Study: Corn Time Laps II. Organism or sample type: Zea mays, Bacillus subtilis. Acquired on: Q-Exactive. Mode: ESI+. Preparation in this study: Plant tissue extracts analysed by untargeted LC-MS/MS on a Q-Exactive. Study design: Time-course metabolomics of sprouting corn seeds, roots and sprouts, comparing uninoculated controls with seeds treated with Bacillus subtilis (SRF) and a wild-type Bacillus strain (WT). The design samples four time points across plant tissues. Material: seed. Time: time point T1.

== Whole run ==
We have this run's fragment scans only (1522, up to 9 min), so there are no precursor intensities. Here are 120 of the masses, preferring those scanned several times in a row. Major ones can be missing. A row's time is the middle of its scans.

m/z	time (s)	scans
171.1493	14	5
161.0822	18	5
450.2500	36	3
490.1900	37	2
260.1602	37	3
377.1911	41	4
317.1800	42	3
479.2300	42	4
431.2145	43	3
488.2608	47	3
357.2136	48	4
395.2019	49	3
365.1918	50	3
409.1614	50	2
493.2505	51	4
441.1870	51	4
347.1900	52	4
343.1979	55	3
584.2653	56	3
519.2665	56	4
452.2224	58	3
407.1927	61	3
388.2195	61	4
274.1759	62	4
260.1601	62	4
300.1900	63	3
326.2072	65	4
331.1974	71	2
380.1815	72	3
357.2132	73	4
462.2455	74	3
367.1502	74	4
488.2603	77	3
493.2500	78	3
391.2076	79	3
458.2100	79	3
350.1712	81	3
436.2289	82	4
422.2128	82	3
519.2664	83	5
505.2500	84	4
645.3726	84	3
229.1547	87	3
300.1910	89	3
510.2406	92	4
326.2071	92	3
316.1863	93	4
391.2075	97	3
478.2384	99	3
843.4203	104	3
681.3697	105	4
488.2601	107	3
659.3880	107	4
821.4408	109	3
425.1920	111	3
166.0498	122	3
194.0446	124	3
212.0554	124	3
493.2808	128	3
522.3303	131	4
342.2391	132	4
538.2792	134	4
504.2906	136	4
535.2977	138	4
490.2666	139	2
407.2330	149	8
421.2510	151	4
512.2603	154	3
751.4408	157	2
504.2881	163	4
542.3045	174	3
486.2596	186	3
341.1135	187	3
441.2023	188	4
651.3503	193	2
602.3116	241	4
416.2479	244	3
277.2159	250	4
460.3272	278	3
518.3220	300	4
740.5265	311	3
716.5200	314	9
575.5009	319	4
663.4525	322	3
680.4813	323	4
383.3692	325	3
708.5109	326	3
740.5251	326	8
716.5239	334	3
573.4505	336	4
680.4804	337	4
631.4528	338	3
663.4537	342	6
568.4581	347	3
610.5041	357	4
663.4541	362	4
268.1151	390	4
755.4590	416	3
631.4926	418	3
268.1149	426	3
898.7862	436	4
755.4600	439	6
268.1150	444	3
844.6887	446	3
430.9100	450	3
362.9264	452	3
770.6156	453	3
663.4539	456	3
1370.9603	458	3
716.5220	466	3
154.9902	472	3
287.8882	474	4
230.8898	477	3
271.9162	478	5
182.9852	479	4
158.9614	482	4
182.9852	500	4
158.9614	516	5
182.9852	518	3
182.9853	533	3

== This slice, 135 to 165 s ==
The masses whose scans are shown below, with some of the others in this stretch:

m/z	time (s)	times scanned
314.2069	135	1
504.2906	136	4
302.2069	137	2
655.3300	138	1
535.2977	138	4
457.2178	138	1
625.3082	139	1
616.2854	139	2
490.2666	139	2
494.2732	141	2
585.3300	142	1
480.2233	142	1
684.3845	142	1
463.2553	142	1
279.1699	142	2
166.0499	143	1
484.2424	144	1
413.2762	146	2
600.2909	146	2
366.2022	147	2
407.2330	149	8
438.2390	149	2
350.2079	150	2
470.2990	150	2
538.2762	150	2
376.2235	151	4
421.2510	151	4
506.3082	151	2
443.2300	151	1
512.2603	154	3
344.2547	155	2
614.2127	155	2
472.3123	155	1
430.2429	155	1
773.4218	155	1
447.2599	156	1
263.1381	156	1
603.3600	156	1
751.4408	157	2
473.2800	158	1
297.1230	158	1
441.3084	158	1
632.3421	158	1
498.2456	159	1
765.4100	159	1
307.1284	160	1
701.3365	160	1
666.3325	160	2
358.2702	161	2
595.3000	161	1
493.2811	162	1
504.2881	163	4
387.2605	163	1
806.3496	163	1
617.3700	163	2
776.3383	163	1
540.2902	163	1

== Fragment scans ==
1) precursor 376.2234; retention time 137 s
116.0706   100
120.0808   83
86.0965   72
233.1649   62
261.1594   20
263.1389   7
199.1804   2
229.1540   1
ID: Tentatively Leu-Phe-Pro, CC(C)CC(N)C(=O)NC(Cc1ccccc1)C(=O)N1CCCC1C(=O)O or a related isomer (C20H29N3O4, [M+H]+). Estimated probability 0.52. Class: Carboxylic acids and derivatives.
Annotated peaks: m/z 86.0965 C5H12N+; m/z 116.0706 C5H10NO2+; m/z 120.0808 C8H10N+; m/z 233.1649 C14H21N2O+; m/z 261.1594 C15H21N2O2+; m/z 263.1389 C14H19N2O3+
Chance of each structure for C20H29N3O4 [M+H]+: Leu-Phe-Pro, CC(C)CC(N)C(=O)NC(Cc1ccccc1)C(=O)N1CCCC1C(=O)O: 0.25; Ile-Phe-Pro, CCC(C)C(N)C(=O)NC(Cc1ccccc1)C(=O)N1CCCC1C(=O)O: 0.09; Phe-Leu-Pro, CC(C)CC(NC(=O)C(N)Cc1ccccc1)C(=O)N1CCCC1C(=O)O: 0.04; Phe-Ile-Pro, CCC(C)C(NC(=O)C(N)Cc1ccccc1)C(=O)N1CCCC1C(=O)O: 0.04; something else: 0.58

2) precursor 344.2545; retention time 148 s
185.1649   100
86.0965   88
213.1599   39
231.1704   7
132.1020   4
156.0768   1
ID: Tentatively Val-Leu-Ile, CCC(C)C(NC(=O)C(CC(C)C)NC(=O)C(N)C(C)C)C(=O)O or a related isomer (C17H33N3O4, [M+H]+). Estimated probability 0.51. Class: Polypeptides.
Annotated peaks: m/z 86.0965 C5H12N+; m/z 132.1020 C6H14NO2+; m/z 185.1649 C10H21N2O+; m/z 213.1599 C11H21N2O2+; m/z 231.1704 C11H23N2O3+

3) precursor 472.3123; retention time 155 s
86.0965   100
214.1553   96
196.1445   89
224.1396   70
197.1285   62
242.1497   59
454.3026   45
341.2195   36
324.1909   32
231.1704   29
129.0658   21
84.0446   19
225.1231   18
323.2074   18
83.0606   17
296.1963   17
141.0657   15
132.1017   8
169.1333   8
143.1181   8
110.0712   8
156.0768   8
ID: Ion C22H42N5O6+, likely [M+H]+ of C22H41N5O6; structure open. Estimated probability 0.86.
Annotated peaks: m/z 83.0606 C4H7N2+; m/z 84.0446 C4H6NO+; m/z 86.0965 C5H12N+; m/z 110.0712 C5H8N3+; m/z 129.0658 C5H9N2O2+; m/z 132.1017 C6H14NO2+; m/z 141.0657 C6H9N2O2+; m/z 143.1181 C7H15N2O+; m/z 156.0768 C6H10N3O2+; m/z 169.1333 C9H17N2O+; m/z 196.1445 C10H18N3O+; m/z 197.1285 C10H17N2O2+; m/z 214.1553 C10H20N3O2+; m/z 224.1396 C11H18N3O2+; m/z 225.1231 C11H17N2O3+; m/z 231.1704 C11H23N2O3+; m/z 242.1497 C11H20N3O3+; m/z 296.1963 C15H26N3O3+; m/z 323.2074 C16H27N4O3+; m/z 324.1909 C16H26N3O4+; m/z 341.2195 C16H29N4O4+; m/z 454.3026 C22H40N5O5+ (H2O lost)

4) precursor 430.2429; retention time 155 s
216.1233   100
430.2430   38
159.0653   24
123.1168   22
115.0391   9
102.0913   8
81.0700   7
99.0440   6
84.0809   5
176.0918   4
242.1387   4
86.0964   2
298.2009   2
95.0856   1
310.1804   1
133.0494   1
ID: [M+H]+ of C21H35NO8, probably COC(=O)CCC(=O)OCCN1C(C)(C)CC(OC(=O)CCC(=O)OC)CC1(C)C. Estimated probability 0.78. Class: Carboxylic acids and derivatives.
Annotated peaks: m/z 81.0700 C6H9+; m/z 84.0809 C5H10N+ tetrahydropyridinium (piperidine type); m/z 99.0440 C5H7O2+; m/z 102.0913 C5H12NO+; m/z 115.0391 C5H7O3+ (*C(=O)CCC(=O)OC); m/z 123.1168 C9H15+; m/z 159.0653 C7H11O4+ (*CCOC(=O)CCC(=O)OC); m/z 176.0918 C7H14NO4+; m/z 216.1233 C10H18NO4+; m/z 430.2430 precursor
Chance of each structure for C21H35NO8 [M+H]+: COC(=O)CCC(=O)OCCN1C(C)(C)CC(OC(=O)CCC(=O)OC)CC1(C)C: 0.78; something else: 0.22

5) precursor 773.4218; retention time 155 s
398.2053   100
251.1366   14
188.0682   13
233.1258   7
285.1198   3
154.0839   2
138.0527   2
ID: This mass peaks at the same time as that of scan 1, and together they fit one molecule, C20H29N3O4, as [M+H]+ there and [2M+Na]+ here. The ion is then C40H58N6NaO8+.
Annotated peaks: m/z 188.0682 C9H11NNaO2+

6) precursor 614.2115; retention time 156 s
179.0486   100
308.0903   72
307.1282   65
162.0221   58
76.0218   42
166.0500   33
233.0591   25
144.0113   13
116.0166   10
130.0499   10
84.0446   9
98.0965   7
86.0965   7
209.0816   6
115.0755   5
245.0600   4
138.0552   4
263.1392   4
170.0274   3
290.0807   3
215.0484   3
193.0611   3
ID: Tentative composition C25H36N5O11S+. Estimated probability 0.56. Class: Carboxylic acids and derivatives.
Annotated peaks: m/z 76.0218 C2H6NS+; m/z 84.0446 C4H6NO+; m/z 86.0965 C5H12N+; m/z 98.0965 C6H12N+; m/z 115.0755 C6H11O2+; m/z 116.0166 C4H6NOS+; m/z 130.0499 C5H8NO3+; m/z 144.0113 C5H6NO2S+; m/z 162.0221 C5H8NO3S+; m/z 166.0500 C8H8NO3+

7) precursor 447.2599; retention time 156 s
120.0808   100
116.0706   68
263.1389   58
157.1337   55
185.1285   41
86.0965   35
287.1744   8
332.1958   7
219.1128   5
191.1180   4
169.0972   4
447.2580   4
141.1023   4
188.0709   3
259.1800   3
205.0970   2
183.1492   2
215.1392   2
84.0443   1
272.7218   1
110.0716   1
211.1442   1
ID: Ion C23H35N4O5+, likely [M+H]+ of C23H34N4O5; structure open. Estimated probability 1.00.
Annotated peaks: m/z 86.0965 C5H12N+; m/z 116.0706 C5H10NO2+; m/z 120.0808 C8H10N+; m/z 157.1337 C8H17N2O+; m/z 169.0972 C8H13N2O2+; m/z 185.1285 C9H17N2O2+; m/z 191.1180 C11H15N2O+; m/z 219.1128 C12H15N2O2+; m/z 263.1389 C14H19N2O3+; m/z 287.1744 C17H23N2O2+; m/z 332.1958 C18H26N3O3+; m/z 447.2580 precursor

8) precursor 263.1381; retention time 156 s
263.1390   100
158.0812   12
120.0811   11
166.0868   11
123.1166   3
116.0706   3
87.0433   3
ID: Tentative composition C14H19N2O3+. Estimated probability 0.74. Class: Carboxylic acids and derivatives. May be an in-source fragment.
Annotated peaks: m/z 87.0433 C4H7O2+; m/z 116.0706 C5H10NO2+; m/z 120.0811 C8H10N+; m/z 123.1166 C9H15+; m/z 158.0812 C7H12NO3+; m/z 166.0868 C9H12NO2+ (C5H7NO lost); m/z 263.1390 precursor

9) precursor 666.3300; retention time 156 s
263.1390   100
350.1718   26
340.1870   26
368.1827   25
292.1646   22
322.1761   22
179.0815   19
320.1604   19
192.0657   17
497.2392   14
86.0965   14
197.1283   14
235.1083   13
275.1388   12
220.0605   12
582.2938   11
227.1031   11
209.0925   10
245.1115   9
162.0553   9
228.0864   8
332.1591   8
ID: Tentative composition C31H48N5O11+. This scan alone may not settle the call. Estimated probability 0.72.
Annotated peaks: m/z 86.0965 C5H12N+; m/z 162.0553 C9H8NO2+; m/z 179.0815 C9H11N2O2+; m/z 192.0657 C10H10NO3+; m/z 197.1283 C10H17N2O2+; m/z 209.0925 C10H13N2O3+; m/z 227.1031 C10H15N2O4+; m/z 235.1083 C12H15N2O3+; m/z 263.1390 C14H19N2O3+; m/z 275.1388 C15H19N2O3+; m/z 292.1646 C15H22N3O3+; m/z 320.1604 C16H22N3O4+; m/z 322.1761 C16H24N3O4+; m/z 332.1591 C17H22N3O4+; m/z 340.1870 C16H26N3O5+; m/z 350.1718 C17H24N3O5+; m/z 368.1827 C17H26N3O6+; m/z 497.2392 C25H37O10+

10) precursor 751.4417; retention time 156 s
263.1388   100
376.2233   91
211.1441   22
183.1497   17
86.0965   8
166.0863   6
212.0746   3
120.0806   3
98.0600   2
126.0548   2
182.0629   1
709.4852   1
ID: Composition C40H59N6O8+; not identified further. Estimated probability 0.96.
Annotated peaks: m/z 86.0965 C5H12N+; m/z 166.0863 C9H12NO2+; m/z 183.1497 C10H19N2O+; m/z 211.1441 C11H19N2O2+; m/z 263.1388 C14H19N2O3+; m/z 376.2233 C20H30N3O4+

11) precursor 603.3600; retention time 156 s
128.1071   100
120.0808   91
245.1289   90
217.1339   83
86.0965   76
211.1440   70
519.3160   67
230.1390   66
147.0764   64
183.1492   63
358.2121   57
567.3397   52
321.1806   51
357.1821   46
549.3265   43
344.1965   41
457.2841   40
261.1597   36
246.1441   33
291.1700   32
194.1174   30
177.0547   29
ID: Losses from the precursor: 2 H2O to 567.3397, 3 H2O to 549.3265. Fragments with one fitting formula: 120.0808 C8H10N+, 86.0965 C5H12N+. Often a marker: 120.0808 (phenylalanine immonium), 86.0965 (leucine or isoleucine immonium); isomers are possible. Formula candidates: C33H51N2O8+, score 0.10; C28H51N4O10+, score 0.09.

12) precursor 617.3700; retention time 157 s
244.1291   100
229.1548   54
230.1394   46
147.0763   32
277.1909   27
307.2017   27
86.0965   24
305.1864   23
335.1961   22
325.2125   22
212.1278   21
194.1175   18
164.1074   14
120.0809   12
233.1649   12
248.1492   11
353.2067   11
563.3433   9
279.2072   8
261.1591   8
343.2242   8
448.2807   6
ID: Ion C31H49N6O7+, likely [M+H]+ of C31H48N6O7; structure open. This scan alone may not settle the call. Estimated probability 0.74.
Annotated peaks: m/z 86.0965 C5H12N+; m/z 120.0809 C8H10N+; m/z 147.0763 C5H11N2O3+; m/z 164.1074 C10H14NO+; m/z 194.1175 C11H16NO2+; m/z 212.1278 C11H18NO3+; m/z 229.1548 C11H21N2O3+; m/z 233.1649 C14H21N2O+; m/z 244.1291 C10H18N3O4+; m/z 261.1591 C15H21N2O2+; m/z 277.1909 C16H25N2O2+; m/z 279.2072 C16H27N2O2+; m/z 305.1864 C17H25N2O3+; m/z 307.2017 C17H27N2O3+; m/z 448.2807 C24H38N3O5+; m/z 563.3433 C29H47N4O7+ (C2H2N2 lost)

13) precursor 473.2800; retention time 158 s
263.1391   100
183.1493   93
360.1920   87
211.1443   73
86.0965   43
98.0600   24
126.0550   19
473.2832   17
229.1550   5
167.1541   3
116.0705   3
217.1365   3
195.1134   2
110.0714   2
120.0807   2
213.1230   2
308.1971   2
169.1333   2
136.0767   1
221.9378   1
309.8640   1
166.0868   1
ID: Ion C25H37N4O5+, likely [M+H]+ of C25H36N4O5; structure open. Estimated probability 1.00.
Annotated peaks: m/z 86.0965 C5H12N+; m/z 98.0600 C5H8NO+; m/z 126.0550 C6H8NO2+; m/z 183.1493 C10H19N2O+; m/z 211.1443 C11H19N2O2+; m/z 229.1550 C11H21N2O3+; m/z 263.1391 C14H19N2O3+; m/z 360.1920 C19H26N3O4+
Chance of each structure for C25H36N4O5 [M+H]+: CCC(C)C(N)C(=O)N1CCCC1C(=O)N1CCCC1C(=O)NC(Cc1ccccc1)C(=O)O (in silico): 0.10; CC(C)CC(N)C(=O)N1CCCC1C(=O)N1CCCC1C(=O)NC(Cc1ccccc1)C(=O)O (in silico): 0.08; something else: 0.82

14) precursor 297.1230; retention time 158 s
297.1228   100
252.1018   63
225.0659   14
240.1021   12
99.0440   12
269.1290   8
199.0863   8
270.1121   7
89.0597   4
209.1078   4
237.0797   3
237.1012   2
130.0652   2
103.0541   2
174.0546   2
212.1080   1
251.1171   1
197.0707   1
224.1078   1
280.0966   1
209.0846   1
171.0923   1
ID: Reads as metal adduct ion. Estimated probability 0.56.

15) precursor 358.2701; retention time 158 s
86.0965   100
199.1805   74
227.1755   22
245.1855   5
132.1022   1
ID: Ion C18H36N3O4+, likely [M+H]+ of C18H35N3O4; structure open. Estimated probability 0.99.
Annotated peaks: m/z 86.0965 C5H12N+; m/z 199.1805 C11H23N2O+; m/z 227.1755 C12H23N2O2+; m/z 245.1855 C12H25N2O3+
Chance of each structure for C18H35N3O4 [M+H]+: Leu-leu-leu, CC(C)CC(N)C(=O)NC(CC(C)C)C(=O)NC(CC(C)C)C(=O)O: 0.15; Ile-Ile-Ile, CCC(C)C(N)C(=O)NC(C(=O)NC(C(=O)O)C(C)CC)C(C)CC: 0.04; something else: 0.81

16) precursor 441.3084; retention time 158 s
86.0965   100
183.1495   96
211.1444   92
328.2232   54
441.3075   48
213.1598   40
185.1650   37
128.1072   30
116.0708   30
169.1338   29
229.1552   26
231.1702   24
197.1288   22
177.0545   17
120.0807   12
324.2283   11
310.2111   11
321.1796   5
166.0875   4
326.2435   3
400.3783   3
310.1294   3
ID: Ion C22H41N4O5+, likely [M+H]+ of C22H40N4O5; structure open. Estimated probability 0.98.
Annotated peaks: m/z 86.0965 C5H12N+; m/z 116.0708 C5H10NO2+; m/z 120.0807 C8H10N+; m/z 128.1072 C7H14NO+; m/z 166.0875 C9H12NO2+; m/z 169.1338 C9H17N2O+; m/z 177.0545 C10H9O3+; m/z 183.1495 C10H19N2O+; m/z 185.1650 C10H21N2O+; m/z 197.1288 C10H17N2O2+; m/z 211.1444 C11H19N2O2+; m/z 213.1598 C11H21N2O2+; m/z 229.1552 C11H21N2O3+; m/z 231.1702 C11H23N2O3+; m/z 310.2111 C16H28N3O3+; m/z 324.2283 C17H30N3O3+; m/z 328.2232 C16H30N3O4+; m/z 441.3075 precursor

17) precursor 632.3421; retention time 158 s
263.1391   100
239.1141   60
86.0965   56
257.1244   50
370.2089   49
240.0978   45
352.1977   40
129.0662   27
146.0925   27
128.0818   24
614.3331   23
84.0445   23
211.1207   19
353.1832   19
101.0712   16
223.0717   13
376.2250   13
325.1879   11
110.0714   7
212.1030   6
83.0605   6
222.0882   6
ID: Ion C30H46N7O8+, likely [M+H]+ of C30H45N7O8; structure open. Estimated probability 0.83. Class: Polypeptides.
Annotated peaks: m/z 83.0605 C4H7N2+; m/z 84.0445 C4H6NO+; m/z 86.0965 C5H12N+; m/z 101.0712 C4H9N2O+; m/z 110.0714 C5H8N3+; m/z 128.0818 C5H10N3O+; m/z 129.0662 C5H9N2O2+; m/z 146.0925 C5H12N3O2+; m/z 211.1207 C11H17NO3+•; m/z 212.1030 C9H14N3O3+; m/z 222.0882 C10H12N3O3+; m/z 263.1391 C14H19N2O3+; m/z 353.1832 C16H25N4O5+; m/z 370.2089 C16H28N5O5+; m/z 614.3331 C30H44N7O7+ (H2O lost)

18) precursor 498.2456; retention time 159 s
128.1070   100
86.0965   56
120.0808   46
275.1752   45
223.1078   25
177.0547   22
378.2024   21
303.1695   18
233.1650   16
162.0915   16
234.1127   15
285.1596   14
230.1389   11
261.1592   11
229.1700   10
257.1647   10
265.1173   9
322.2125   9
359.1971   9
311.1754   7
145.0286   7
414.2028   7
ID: Tentative composition C23H36N3O9+. Estimated probability 0.56.
Annotated peaks: m/z 86.0965 C5H12N+; m/z 120.0808 C8H10N+; m/z 128.1070 C7H14NO+; m/z 145.0286 C9H5O2+; m/z 162.0915 C10H12NO+; m/z 177.0547 C10H9O3+; m/z 223.1078 C11H15N2O3+; m/z 229.1700 C15H21N2+; m/z 230.1389 C11H20NO4+; m/z 233.1650 C14H21N2O+; m/z 234.1127 C13H16NO3+; m/z 257.1647 C16H21N2O+; m/z 261.1592 C15H21N2O2+; m/z 265.1173 C13H17N2O4+; m/z 275.1752 C16H23N2O2+; m/z 285.1596 C17H21N2O2+; m/z 303.1695 C17H23N2O3+; m/z 322.2125 C17H28N3O3+; m/z 359.1971 C20H27N2O4+; m/z 378.2024 C19H28N3O5+; m/z 414.2028 C22H28N3O5+

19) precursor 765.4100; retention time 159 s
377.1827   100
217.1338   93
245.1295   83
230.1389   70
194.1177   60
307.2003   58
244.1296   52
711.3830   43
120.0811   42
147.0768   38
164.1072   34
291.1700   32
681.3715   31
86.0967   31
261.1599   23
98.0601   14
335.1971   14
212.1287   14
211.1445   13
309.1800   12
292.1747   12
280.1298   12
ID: Tentative composition C33H58N8NaO11+. This ion alone may not settle the call. Estimated probability 0.55.
Annotated peaks: m/z 86.0967 C5H12N+; m/z 98.0601 C5H8NO+; m/z 120.0811 C8H10N+; m/z 147.0768 C5H11N2O3+; m/z 164.1072 C10H14NO+; m/z 194.1177 C11H16NO2+; m/z 212.1287 C11H18NO3+; m/z 217.1338 C13H17N2O+

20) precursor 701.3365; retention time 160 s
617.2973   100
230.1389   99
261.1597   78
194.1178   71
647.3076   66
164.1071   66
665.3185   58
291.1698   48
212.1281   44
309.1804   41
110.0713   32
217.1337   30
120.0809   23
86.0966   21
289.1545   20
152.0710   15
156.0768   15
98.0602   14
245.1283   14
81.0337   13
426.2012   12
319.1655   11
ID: Losses from the precursor: 2 H2O to 665.3185, 3 H2O to 647.3076. Fragments with one fitting formula: 120.0809 C8H10N+, 86.0966 C5H12N+. Often a marker: 120.0809 (phenylalanine immonium), 86.0966 (leucine or isoleucine immonium); isomers are possible.

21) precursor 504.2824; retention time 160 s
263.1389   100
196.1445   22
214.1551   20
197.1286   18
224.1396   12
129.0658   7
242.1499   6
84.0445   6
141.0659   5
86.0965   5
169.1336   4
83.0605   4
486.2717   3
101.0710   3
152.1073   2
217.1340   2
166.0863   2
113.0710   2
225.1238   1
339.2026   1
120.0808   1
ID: Ion C25H38N5O6+, likely [M+H]+ of C25H37N5O6; structure open. Estimated probability 0.97.
Annotated peaks: m/z 83.0605 C4H7N2+; m/z 84.0445 C4H6NO+; m/z 86.0965 C5H12N+; m/z 129.0658 C5H9N2O2+; m/z 141.0659 C6H9N2O2+; m/z 169.1336 C9H17N2O+; m/z 196.1445 C10H18N3O+; m/z 197.1286 C10H17N2O2+; m/z 214.1551 C10H20N3O2+; m/z 224.1396 C11H18N3O2+; m/z 242.1499 C11H20N3O3+; m/z 263.1389 C14H19N2O3+
Chance of each structure for C25H37N5O6 [M+H]+: CC(C)CC(NC(=O)C(N)CCC(N)=O)C(=O)N1CCCC1C(=O)NC(Cc1ccccc1)C(=O)O (in silico): 0.10; CCC(C)C(NC(=O)C(N)CCC(N)=O)C(=O)N1CCCC1C(=O)NC(Cc1ccccc1)C(=O)O (in silico): 0.03; something else: 0.87

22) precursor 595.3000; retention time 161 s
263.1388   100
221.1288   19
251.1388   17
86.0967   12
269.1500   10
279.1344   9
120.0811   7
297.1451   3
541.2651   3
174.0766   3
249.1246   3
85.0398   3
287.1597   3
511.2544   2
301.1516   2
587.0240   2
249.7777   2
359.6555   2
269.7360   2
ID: Fragments with one fitting formula: 120.0811 C8H10N+, 86.0967 C5H12N+.

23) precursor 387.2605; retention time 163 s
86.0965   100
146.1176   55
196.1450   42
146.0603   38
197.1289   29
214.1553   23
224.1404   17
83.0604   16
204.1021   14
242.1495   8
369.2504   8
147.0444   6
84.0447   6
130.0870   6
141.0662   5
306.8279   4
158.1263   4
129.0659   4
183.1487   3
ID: Ion C18H35N4O5+, likely [M+H]+ of C18H34N4O5; structure open. Estimated probability 0.94.
Annotated peaks: m/z 83.0604 C4H7N2+; m/z 84.0447 C4H6NO+; m/z 86.0965 C5H12N+; m/z 130.0870 C6H12NO2+; m/z 141.0662 C6H9N2O2+; m/z 146.0603 C9H8NO+; m/z 146.1176 C7H16NO2+; m/z 147.0444 C9H7O2+; m/z 196.1450 C10H18N3O+; m/z 197.1289 C10H17N2O2+; m/z 204.1021 C12H14NO2+; m/z 214.1553 C10H20N3O2+; m/z 224.1404 C11H18N3O2+; m/z 242.1495 C11H20N3O3+; m/z 369.2504 C18H33N4O4+ (H2O lost)

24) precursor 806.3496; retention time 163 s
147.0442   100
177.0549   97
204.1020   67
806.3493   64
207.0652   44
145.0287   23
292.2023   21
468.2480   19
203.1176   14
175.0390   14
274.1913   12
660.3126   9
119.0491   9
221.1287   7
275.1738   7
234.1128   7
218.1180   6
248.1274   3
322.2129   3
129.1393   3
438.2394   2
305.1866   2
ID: Ion C42H52N3O13+, likely [M+H]+ of C42H51N3O13; structure open. Estimated probability 0.91.
Annotated peaks: m/z 119.0491 C8H7O+; m/z 145.0287 C9H5O2+; m/z 147.0442 C9H7O2+; m/z 175.0390 C10H7O3+; m/z 177.0549 C10H9O3+; m/z 203.1176 C12H15N2O+; m/z 204.1020 C12H14NO2+; m/z 207.0652 C11H11O4+; m/z 218.1180 C13H16NO2+; m/z 221.1287 C12H17N2O2+; m/z 234.1128 C13H16NO3+; m/z 274.1913 C16H24N3O+; m/z 275.1738 C16H23N2O2+; m/z 292.2023 C16H26N3O2+; m/z 468.2480 C26H34N3O5+; m/z 806.3493 precursor

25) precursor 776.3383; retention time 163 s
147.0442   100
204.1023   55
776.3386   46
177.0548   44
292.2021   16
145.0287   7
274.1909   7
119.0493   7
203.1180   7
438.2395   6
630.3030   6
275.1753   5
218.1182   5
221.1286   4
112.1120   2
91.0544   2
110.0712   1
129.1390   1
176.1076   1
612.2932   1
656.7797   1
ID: Ion C41H50N3O12+, likely [M+H]+ of C41H49N3O12; structure open. Estimated probability 0.96.
Annotated peaks: m/z 119.0493 C8H7O+; m/z 145.0287 C9H5O2+; m/z 147.0442 C9H7O2+; m/z 177.0548 C10H9O3+; m/z 203.1180 C12H15N2O+; m/z 204.1023 C12H14NO2+; m/z 218.1182 C13H16NO2+; m/z 274.1909 C16H24N3O+; m/z 275.1753 C16H23N2O2+; m/z 292.2021 C16H26N3O2+; m/z 776.3386 precursor

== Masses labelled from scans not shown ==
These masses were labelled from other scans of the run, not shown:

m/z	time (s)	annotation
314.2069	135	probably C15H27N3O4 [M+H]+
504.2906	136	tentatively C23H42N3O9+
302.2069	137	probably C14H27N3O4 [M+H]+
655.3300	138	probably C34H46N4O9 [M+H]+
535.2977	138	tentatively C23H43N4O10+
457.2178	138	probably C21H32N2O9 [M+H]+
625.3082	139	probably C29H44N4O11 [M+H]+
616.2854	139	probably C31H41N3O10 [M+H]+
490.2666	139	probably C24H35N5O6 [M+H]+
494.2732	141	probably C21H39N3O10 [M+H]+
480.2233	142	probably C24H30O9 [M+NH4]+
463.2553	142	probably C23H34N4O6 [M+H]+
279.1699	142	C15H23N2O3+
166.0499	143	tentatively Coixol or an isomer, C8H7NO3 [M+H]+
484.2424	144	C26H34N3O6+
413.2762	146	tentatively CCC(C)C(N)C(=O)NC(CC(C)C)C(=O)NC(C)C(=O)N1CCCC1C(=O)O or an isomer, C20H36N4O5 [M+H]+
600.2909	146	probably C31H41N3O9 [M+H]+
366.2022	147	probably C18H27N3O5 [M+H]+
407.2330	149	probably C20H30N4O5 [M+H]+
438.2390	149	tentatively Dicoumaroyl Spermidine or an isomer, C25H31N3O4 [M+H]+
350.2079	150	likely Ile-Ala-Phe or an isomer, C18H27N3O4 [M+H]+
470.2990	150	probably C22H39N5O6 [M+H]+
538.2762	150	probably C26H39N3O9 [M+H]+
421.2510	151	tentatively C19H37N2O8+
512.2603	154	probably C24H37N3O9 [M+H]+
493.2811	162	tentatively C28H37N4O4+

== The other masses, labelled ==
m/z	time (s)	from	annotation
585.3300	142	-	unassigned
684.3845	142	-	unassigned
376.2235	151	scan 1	tentatively Leu-Phe-Pro or an isomer, C20H29N3O4 [M+H]+
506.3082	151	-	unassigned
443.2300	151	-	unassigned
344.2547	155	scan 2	tentatively Val-Leu-Ile or an isomer, C17H33N3O4 [M+H]+
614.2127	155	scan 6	tentatively C25H36N5O11S+
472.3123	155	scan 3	probably C22H41N5O6 [M+H]+
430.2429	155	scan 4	likely COC(=O)CCC(=O)OCCN1C(C)(C)CC(OC(=O)CCC(=O)OC)CC1(C)C, C21H35NO8 [M+H]+, usually a lab contaminant
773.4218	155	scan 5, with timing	probably [2M+Na]+ of the molecule that gives 376.2235 (tentatively Leu-Phe-Pro or an isomer)
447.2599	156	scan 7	probably C23H34N4O5 [M+H]+
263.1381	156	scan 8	tentatively C14H19N2O3+
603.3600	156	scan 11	unassigned
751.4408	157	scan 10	C40H59N6O8+
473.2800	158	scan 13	probably C25H36N4O5 [M+H]+
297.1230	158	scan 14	probably a metal adduct ion
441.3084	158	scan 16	probably C22H40N4O5 [M+H]+
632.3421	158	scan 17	probably C30H45N7O8 [M+H]+
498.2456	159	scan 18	tentatively C23H36N3O9+
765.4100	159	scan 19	tentatively C33H58N8NaO11+
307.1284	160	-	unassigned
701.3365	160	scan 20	unassigned
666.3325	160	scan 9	tentatively C31H48N5O11+
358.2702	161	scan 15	probably C18H35N3O4 [M+H]+
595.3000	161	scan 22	unassigned
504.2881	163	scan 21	probably C25H37N5O6 [M+H]+
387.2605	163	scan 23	probably C18H34N4O5 [M+H]+
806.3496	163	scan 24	probably C42H51N3O13 [M+H]+
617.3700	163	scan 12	probably C31H48N6O7 [M+H]+
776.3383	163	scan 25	probably C41H49N3O12 [M+H]+
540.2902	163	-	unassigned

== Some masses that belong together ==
- At 151 s, 2 masses probably come from one molecule, tentatively Leu-Phe-Pro or an isomer (C20H29N3O4): 376.2235 [M+H]+ and 773.4218 [2M+Na]+.